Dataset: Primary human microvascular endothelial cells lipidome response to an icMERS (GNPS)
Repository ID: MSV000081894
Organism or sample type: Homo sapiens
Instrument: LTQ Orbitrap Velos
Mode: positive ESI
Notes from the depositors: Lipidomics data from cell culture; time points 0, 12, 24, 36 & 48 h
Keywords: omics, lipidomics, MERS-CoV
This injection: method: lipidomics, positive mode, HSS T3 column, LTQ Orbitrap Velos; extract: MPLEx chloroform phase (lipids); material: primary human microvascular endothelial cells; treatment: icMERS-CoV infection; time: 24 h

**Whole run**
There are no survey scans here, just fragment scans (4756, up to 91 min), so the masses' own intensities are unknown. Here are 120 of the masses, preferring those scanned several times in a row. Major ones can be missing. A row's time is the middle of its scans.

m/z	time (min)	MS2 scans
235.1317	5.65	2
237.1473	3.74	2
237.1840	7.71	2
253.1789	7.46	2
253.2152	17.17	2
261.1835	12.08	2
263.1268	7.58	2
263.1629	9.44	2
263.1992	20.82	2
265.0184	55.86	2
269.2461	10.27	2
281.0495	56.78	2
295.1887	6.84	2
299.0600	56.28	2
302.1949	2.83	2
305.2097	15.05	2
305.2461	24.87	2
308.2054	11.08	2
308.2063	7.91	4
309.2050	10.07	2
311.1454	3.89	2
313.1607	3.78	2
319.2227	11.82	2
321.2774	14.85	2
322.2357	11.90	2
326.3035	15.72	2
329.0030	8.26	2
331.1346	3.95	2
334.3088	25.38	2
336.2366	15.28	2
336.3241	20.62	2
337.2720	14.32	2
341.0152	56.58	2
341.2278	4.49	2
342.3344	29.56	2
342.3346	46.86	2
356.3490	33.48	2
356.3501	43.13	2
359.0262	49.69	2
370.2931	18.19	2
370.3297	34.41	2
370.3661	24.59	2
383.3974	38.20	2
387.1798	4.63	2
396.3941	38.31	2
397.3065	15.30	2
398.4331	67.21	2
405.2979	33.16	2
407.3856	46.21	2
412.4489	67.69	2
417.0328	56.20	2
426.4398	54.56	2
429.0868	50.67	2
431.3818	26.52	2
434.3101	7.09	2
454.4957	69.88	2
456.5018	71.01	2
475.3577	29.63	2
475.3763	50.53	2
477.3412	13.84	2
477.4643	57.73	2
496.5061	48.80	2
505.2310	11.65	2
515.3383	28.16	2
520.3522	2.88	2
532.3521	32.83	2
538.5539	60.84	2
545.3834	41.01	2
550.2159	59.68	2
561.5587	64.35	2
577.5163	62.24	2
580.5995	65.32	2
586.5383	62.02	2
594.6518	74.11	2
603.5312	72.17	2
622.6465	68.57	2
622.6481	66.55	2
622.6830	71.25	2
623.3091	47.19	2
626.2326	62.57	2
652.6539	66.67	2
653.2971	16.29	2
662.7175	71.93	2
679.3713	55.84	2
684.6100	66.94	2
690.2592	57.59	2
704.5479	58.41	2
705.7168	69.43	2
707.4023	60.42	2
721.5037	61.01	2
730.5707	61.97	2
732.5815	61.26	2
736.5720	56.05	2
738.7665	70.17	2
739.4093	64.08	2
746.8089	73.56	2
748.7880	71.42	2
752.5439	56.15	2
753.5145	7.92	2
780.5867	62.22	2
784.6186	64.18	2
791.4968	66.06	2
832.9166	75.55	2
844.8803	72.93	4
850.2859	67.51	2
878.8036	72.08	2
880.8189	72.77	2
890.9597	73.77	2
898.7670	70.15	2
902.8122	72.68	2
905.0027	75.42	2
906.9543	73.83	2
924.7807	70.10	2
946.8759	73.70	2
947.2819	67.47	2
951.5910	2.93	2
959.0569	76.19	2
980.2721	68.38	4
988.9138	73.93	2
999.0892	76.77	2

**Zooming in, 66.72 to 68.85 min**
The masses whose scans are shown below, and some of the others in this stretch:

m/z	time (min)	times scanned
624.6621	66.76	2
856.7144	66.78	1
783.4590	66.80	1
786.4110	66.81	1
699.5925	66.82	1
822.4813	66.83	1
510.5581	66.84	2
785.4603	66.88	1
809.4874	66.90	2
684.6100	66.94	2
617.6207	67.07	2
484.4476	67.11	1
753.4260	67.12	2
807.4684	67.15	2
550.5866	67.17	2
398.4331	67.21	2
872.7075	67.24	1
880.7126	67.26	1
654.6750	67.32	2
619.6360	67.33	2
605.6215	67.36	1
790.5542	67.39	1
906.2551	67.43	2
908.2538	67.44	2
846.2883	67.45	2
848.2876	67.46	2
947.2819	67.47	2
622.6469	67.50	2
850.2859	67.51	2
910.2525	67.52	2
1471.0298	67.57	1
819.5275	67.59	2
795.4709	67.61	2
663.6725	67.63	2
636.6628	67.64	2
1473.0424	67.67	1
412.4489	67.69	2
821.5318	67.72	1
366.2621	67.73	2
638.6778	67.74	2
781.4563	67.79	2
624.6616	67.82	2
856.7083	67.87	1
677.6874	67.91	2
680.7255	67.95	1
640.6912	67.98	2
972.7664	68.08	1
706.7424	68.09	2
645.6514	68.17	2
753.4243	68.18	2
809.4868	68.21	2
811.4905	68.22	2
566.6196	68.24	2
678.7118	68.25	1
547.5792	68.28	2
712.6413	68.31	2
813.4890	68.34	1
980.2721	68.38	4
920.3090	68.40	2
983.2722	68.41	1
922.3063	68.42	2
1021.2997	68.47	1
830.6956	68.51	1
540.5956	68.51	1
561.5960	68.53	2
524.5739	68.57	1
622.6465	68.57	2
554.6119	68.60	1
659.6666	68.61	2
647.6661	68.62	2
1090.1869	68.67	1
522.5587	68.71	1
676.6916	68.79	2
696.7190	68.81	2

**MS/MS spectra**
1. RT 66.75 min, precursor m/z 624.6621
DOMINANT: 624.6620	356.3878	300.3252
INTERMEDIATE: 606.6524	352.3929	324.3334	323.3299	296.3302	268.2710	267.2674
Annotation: Formula only (level 4): C41H85NO2, [M+H]+.
Assigned peaks:
  267.2674: C18H35O+
  296.3302: C20H42N+
  300.3252: C19H42NO+
  323.3299: C22H43O+
  352.3929: C24H50N+
  356.3878: C23H50NO+
  606.6524: C41H84NO+ (loss of H2O)
  624.6620: precursor

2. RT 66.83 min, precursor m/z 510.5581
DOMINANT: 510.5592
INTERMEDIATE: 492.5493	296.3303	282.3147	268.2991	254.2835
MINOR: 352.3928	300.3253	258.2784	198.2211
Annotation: Ion C34H72NO+, likely [M+H]+ of C34H71NO; structure open. Estimated probability 0.96.
Assigned peaks:
  198.2211: C13H28N+
  254.2835: C17H36N+
  258.2784: C16H36NO+
  268.2991: C18H38N+
  282.3147: C19H40N+
  296.3303: C20H42N+
  300.3253: C19H42NO+
  352.3928: C24H50N+
  492.5493: C34H70N+ (loss of H2O)
  510.5592: precursor

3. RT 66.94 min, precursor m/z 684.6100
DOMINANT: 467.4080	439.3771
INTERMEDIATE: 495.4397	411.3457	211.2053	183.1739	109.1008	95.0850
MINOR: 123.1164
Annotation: [M+NH4]+ of TG 38:0, C41H78O6 (rule-based lipid annotation).
Assigned peaks:
  95.0850: C7H11+
  109.1008: C8H13+
  123.1164: C9H15+
  183.1739: C12H23O+
  211.2053: C14H27O+
  411.3457: C25H47O4+
  439.3771: C27H51O4+
  467.4080: C29H55O4+
  495.4397: C31H59O4+

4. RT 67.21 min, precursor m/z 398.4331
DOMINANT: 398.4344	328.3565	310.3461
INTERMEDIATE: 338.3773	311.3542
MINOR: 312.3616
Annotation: The ion is C26H56NO+. Estimated probability 0.99.
Assigned peaks:
  310.3461: C21H44N+ (loss of C5H12O)
  312.3616: C21H46N+ (loss of C5H10O)
  328.3565: C21H46NO+ (loss of C5H10)
  338.3773: C23H48N+ (loss of C3H8O)
  398.4344: precursor

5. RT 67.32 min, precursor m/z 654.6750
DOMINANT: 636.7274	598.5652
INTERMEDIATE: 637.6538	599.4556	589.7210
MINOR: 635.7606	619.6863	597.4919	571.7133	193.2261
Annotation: Likely inorganic or metal-containing ion. Estimated probability 0.65.

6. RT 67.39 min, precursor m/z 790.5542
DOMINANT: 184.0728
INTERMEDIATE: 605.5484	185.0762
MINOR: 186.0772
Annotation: Ion C42H81NO10P+, likely [M+H]+ of C42H80NO10P; structure open. Estimated probability 0.93. Class: Glycerophospholipids.
Assigned peaks:
  184.0728: C5H15NO4P+
  605.5484: C39H73O4+

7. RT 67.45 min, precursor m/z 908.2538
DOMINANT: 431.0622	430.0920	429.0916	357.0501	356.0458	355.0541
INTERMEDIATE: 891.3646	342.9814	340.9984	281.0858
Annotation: Likely siloxane background ion. This scan alone may not settle the call. Estimated probability 0.93.

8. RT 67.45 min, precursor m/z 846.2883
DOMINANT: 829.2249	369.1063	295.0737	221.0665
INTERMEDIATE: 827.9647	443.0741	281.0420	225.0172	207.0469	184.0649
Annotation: Likely siloxane background ion. This scan alone may not settle the call. Estimated probability 0.93.

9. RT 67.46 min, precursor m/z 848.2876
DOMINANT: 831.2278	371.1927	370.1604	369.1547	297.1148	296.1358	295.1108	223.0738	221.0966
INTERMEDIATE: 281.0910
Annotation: Likely siloxane background ion. This scan alone may not settle the call. Estimated probability 0.93.

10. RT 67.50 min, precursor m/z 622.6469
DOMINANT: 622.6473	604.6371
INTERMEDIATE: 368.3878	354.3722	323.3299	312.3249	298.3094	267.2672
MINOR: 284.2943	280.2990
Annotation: Ion C41H84NO2+, likely [M+H]+ of C41H83NO2; structure open. Estimated probability 0.88.
Assigned peaks:
  267.2672: C18H35O+
  280.2990: C19H38N+
  284.2943: C18H38NO+
  298.3094: C19H40NO+
  312.3249: C20H42NO+
  323.3299: C22H43O+
  354.3722: C23H48NO+
  368.3878: C24H50NO+
  604.6371: C41H82NO+ (loss of H2O)
  622.6473: precursor

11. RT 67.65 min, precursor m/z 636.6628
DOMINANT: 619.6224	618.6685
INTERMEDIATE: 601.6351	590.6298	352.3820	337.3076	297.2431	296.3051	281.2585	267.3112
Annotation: The ion is C42H86NO2+. This scan alone may not settle the call.

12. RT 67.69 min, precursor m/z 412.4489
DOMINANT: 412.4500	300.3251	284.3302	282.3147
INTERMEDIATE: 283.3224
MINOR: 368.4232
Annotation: Ion C27H58NO+, likely [M]+ of C27H58NO; structure open. Estimated probability 0.92. Class: Organonitrogen compounds.
Assigned peaks:
  282.3147: C19H40N+
  284.3302: C19H42N+
  300.3251: C19H42NO+
  412.4500: precursor

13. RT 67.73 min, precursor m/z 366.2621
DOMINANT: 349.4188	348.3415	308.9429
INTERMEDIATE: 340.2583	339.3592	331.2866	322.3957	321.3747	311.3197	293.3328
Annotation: Best ion formula, uncertain: C21H36NO4+.

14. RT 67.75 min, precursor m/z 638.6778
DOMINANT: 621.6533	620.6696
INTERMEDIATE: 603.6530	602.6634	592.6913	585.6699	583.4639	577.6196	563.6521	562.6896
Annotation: The ion is C42H88NO2+. Estimated probability 0.95.
Assigned peaks:
  620.6696: C42H86NO+ (loss of H2O)
  621.6533: C42H85O2+ (loss of NH3)

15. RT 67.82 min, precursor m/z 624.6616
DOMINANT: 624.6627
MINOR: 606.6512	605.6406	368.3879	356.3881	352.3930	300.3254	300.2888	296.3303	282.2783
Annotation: Likely inorganic or metal-containing ion. This scan alone may not settle the call. Estimated probability 0.78.

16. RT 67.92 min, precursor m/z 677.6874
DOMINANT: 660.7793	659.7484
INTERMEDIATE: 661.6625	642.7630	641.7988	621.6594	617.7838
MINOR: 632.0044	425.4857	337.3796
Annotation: Likely inorganic or metal-containing ion. Estimated probability 0.65.

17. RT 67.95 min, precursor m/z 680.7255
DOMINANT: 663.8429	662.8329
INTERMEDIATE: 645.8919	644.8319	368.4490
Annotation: Likely inorganic or metal-containing ion. Estimated probability 0.65.

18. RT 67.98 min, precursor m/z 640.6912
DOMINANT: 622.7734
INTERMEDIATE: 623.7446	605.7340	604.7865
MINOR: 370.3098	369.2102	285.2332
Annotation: Likely inorganic or metal-containing ion. Estimated probability 0.80.

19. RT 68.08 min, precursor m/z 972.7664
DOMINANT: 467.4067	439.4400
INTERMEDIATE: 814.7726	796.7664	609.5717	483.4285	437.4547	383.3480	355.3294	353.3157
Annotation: Best ion formula, uncertain: C55H106NO12+.

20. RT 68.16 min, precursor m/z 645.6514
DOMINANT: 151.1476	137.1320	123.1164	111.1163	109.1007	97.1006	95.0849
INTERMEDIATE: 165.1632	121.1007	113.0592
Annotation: Best ion formula, uncertain: C44H85O2+. Estimated probability 0.64.
Assigned peaks:
  95.0849: C7H11+
  97.1006: C7H13+
  109.1007: C8H13+
  111.1163: C8H15+
  113.0592: C6H9O2+
  121.1007: C9H13+
  123.1164: C9H15+
  137.1320: C10H17+
  151.1476: C11H19+
  165.1632: C12H21+

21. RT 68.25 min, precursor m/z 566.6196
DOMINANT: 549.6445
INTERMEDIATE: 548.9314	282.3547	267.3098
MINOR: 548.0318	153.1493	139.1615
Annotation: Best ion formula, uncertain: C38H80NO+. This scan alone may not settle the call.

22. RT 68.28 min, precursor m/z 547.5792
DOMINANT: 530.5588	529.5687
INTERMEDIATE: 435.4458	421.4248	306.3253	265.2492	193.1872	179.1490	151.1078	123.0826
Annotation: Best ion formula, uncertain: C38H75O+.

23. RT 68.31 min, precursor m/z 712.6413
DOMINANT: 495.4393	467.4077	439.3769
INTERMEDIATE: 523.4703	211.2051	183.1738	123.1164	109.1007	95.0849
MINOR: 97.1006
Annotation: [M+NH4]+ of TG 40:0, C43H82O6 (rule-based lipid annotation).
Assigned peaks:
  95.0849: C7H11+
  97.1006: C7H13+
  109.1007: C8H13+
  123.1164: C9H15+
  183.1738: C12H23O+
  211.2051: C14H27O+
  439.3769: C27H51O4+
  467.4077: C29H55O4+
  495.4393: C31H59O4+
  523.4703: C33H63O4+

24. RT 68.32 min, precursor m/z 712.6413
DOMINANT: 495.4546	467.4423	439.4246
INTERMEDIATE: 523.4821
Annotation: Best ion formula, uncertain: C43H86NO6+. This scan alone may not settle the call.

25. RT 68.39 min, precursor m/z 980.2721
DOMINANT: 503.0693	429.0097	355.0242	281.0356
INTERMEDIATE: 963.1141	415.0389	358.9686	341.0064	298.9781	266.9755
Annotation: Likely siloxane background ion. This scan alone may not settle the call. Estimated probability 0.93.

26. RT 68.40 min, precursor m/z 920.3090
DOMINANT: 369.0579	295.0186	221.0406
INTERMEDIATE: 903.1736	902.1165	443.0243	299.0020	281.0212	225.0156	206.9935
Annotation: Likely siloxane background ion. This scan alone may not settle the call. Estimated probability 0.93.

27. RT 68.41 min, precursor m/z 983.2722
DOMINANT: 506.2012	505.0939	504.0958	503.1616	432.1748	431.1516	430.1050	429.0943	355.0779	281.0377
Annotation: Likely siloxane background ion. This scan alone may not settle the call. Estimated probability 0.93.

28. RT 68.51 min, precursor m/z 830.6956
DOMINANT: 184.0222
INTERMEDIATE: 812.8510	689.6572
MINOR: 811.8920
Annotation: Best ion formula, uncertain: C48H97NO7P+. This scan alone may not settle the call.

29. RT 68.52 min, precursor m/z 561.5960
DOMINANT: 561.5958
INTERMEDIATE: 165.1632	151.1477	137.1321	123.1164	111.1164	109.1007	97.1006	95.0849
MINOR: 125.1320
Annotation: Best ion formula, uncertain: C39H77O+. Estimated probability 0.57.
Ranked candidates for C39H76O [M+H]+:
  nonatriacont-30-en-2-one, CCCCCCCCC=CCCCCCCCCCCCCCCCCCCCCCCCCCCCC(C)=O (0.35)
  something else (0.65)
Assigned peaks:
  95.0849: C7H11+
  97.1006: C7H13+
  109.1007: C8H13+
  111.1164: C8H15+
  123.1164: C9H15+
  125.1320: C9H17+
  137.1321: C10H17+
  151.1477: C11H19+
  165.1632: C12H21+
  561.5958: precursor

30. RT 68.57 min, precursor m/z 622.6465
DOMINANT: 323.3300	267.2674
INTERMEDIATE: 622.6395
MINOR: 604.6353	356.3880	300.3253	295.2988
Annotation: Best ion formula, uncertain: C41H84NO2+. Estimated probability 0.86.
Assigned peaks:
  267.2674: C18H35O+
  295.2988: C20H39O+
  323.3300: C22H43O+
  356.3880: C23H50NO+

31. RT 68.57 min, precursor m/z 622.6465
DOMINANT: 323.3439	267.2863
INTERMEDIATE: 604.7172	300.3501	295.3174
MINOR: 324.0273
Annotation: Best ion formula, uncertain: C41H84NO2+. This scan alone may not settle the call. Some main peaks are unassigned, so the spectrum may be mixed.

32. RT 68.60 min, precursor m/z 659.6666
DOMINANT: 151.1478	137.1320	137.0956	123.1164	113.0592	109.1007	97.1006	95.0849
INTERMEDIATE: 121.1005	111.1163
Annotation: Best ion formula, uncertain: C45H87O2+. Another ion of the same compound would help confirm this. Estimated probability 0.66.
Assigned peaks:
  95.0849: C7H11+
  97.1006: C7H13+
  109.1007: C8H13+
  111.1163: C8H15+
  113.0592: C6H9O2+
  121.1005: C9H13+
  123.1164: C9H15+
  137.0956: C9H13O+
  137.1320: C10H17+
  151.1478: C11H19+

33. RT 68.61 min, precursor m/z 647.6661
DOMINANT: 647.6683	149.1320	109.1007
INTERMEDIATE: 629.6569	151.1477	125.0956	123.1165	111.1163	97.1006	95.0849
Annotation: Ion C44H87O2+, likely [M+H]+ of C44H86O2; structure open. Estimated probability 0.81.
Assigned peaks:
  95.0849: C7H11+
  97.1006: C7H13+
  109.1007: C8H13+
  111.1163: C8H15+
  123.1165: C9H15+
  125.0956: C8H13O+
  149.1320: C11H17+
  151.1477: C11H19+
  629.6569: C44H85O+ (loss of H2O)
  647.6683: precursor

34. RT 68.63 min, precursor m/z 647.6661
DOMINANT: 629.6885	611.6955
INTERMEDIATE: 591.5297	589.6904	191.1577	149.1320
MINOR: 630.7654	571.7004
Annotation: Best ion formula, uncertain: C44H87O2+. This scan alone may not settle the call. Some main peaks are unassigned, so the spectrum may be mixed.

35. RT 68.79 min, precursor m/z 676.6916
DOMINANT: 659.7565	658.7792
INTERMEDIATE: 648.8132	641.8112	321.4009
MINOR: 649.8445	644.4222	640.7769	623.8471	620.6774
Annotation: Likely inorganic or metal-containing ion. Estimated probability 0.80.

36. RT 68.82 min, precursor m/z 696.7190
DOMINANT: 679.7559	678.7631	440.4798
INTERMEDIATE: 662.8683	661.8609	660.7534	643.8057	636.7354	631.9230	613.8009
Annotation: Likely inorganic or metal-containing ion. Estimated probability 0.65.

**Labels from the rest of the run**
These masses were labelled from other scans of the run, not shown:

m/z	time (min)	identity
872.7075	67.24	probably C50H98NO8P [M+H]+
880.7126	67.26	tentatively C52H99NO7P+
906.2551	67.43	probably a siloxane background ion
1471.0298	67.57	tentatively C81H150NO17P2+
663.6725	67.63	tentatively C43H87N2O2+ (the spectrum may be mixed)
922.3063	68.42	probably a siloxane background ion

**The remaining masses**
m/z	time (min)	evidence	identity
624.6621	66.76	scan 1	probably C41H85NO2 [M+H]+
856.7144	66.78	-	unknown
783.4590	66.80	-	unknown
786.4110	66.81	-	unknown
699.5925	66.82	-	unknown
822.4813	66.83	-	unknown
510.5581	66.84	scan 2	probably C34H71NO [M+H]+
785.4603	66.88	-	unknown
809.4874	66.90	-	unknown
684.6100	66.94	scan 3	TG 38:0, C41H78O6 [M+NH4]+
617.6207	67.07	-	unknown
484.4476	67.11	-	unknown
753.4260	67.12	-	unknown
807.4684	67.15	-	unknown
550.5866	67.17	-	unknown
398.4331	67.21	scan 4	C26H56NO+
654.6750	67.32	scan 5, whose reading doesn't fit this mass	unknown
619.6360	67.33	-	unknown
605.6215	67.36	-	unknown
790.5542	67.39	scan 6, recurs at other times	probably C42H80NO10P [M+H]+ (perhaps background, or a peak's tail)
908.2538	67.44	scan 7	probably a siloxane background ion
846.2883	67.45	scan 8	probably a siloxane background ion
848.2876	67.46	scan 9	probably a siloxane background ion
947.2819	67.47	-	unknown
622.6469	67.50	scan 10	probably C41H83NO2 [M+H]+
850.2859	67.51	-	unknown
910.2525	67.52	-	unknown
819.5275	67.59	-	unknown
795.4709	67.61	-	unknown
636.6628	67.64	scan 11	probably C42H86NO2+
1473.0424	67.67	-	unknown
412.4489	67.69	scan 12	probably C27H58NO [M]+
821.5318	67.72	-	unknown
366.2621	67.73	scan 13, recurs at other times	tentatively C21H36NO4+ (perhaps background, or a peak's tail)
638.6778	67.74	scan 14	C42H88NO2+
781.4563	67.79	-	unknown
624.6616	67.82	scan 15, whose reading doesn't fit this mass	unknown
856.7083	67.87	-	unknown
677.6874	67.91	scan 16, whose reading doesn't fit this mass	unknown
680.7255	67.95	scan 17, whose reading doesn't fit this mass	unknown
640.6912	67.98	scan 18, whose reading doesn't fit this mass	unknown
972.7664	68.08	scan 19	tentatively C55H106NO12+
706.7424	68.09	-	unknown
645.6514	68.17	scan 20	tentatively C44H85O2+
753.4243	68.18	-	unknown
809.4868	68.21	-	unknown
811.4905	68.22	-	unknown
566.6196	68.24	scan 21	tentatively C38H80NO+
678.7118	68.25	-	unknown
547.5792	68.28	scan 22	tentatively C38H75O+
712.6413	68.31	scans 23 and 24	TG 40:0, C43H82O6 [M+NH4]+
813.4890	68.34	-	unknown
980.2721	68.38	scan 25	probably a siloxane background ion
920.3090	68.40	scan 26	probably a siloxane background ion
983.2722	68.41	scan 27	probably a siloxane background ion
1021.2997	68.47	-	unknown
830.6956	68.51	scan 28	tentatively C48H97NO7P+
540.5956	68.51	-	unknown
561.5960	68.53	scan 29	tentatively C39H77O+
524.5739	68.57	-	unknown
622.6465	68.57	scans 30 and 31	tentatively C41H84NO2+
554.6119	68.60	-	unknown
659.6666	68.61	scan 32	tentatively C45H87O2+
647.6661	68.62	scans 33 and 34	probably C44H86O2 [M+H]+
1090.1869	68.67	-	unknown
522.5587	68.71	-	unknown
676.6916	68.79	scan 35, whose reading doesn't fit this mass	unknown
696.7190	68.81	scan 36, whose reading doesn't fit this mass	unknown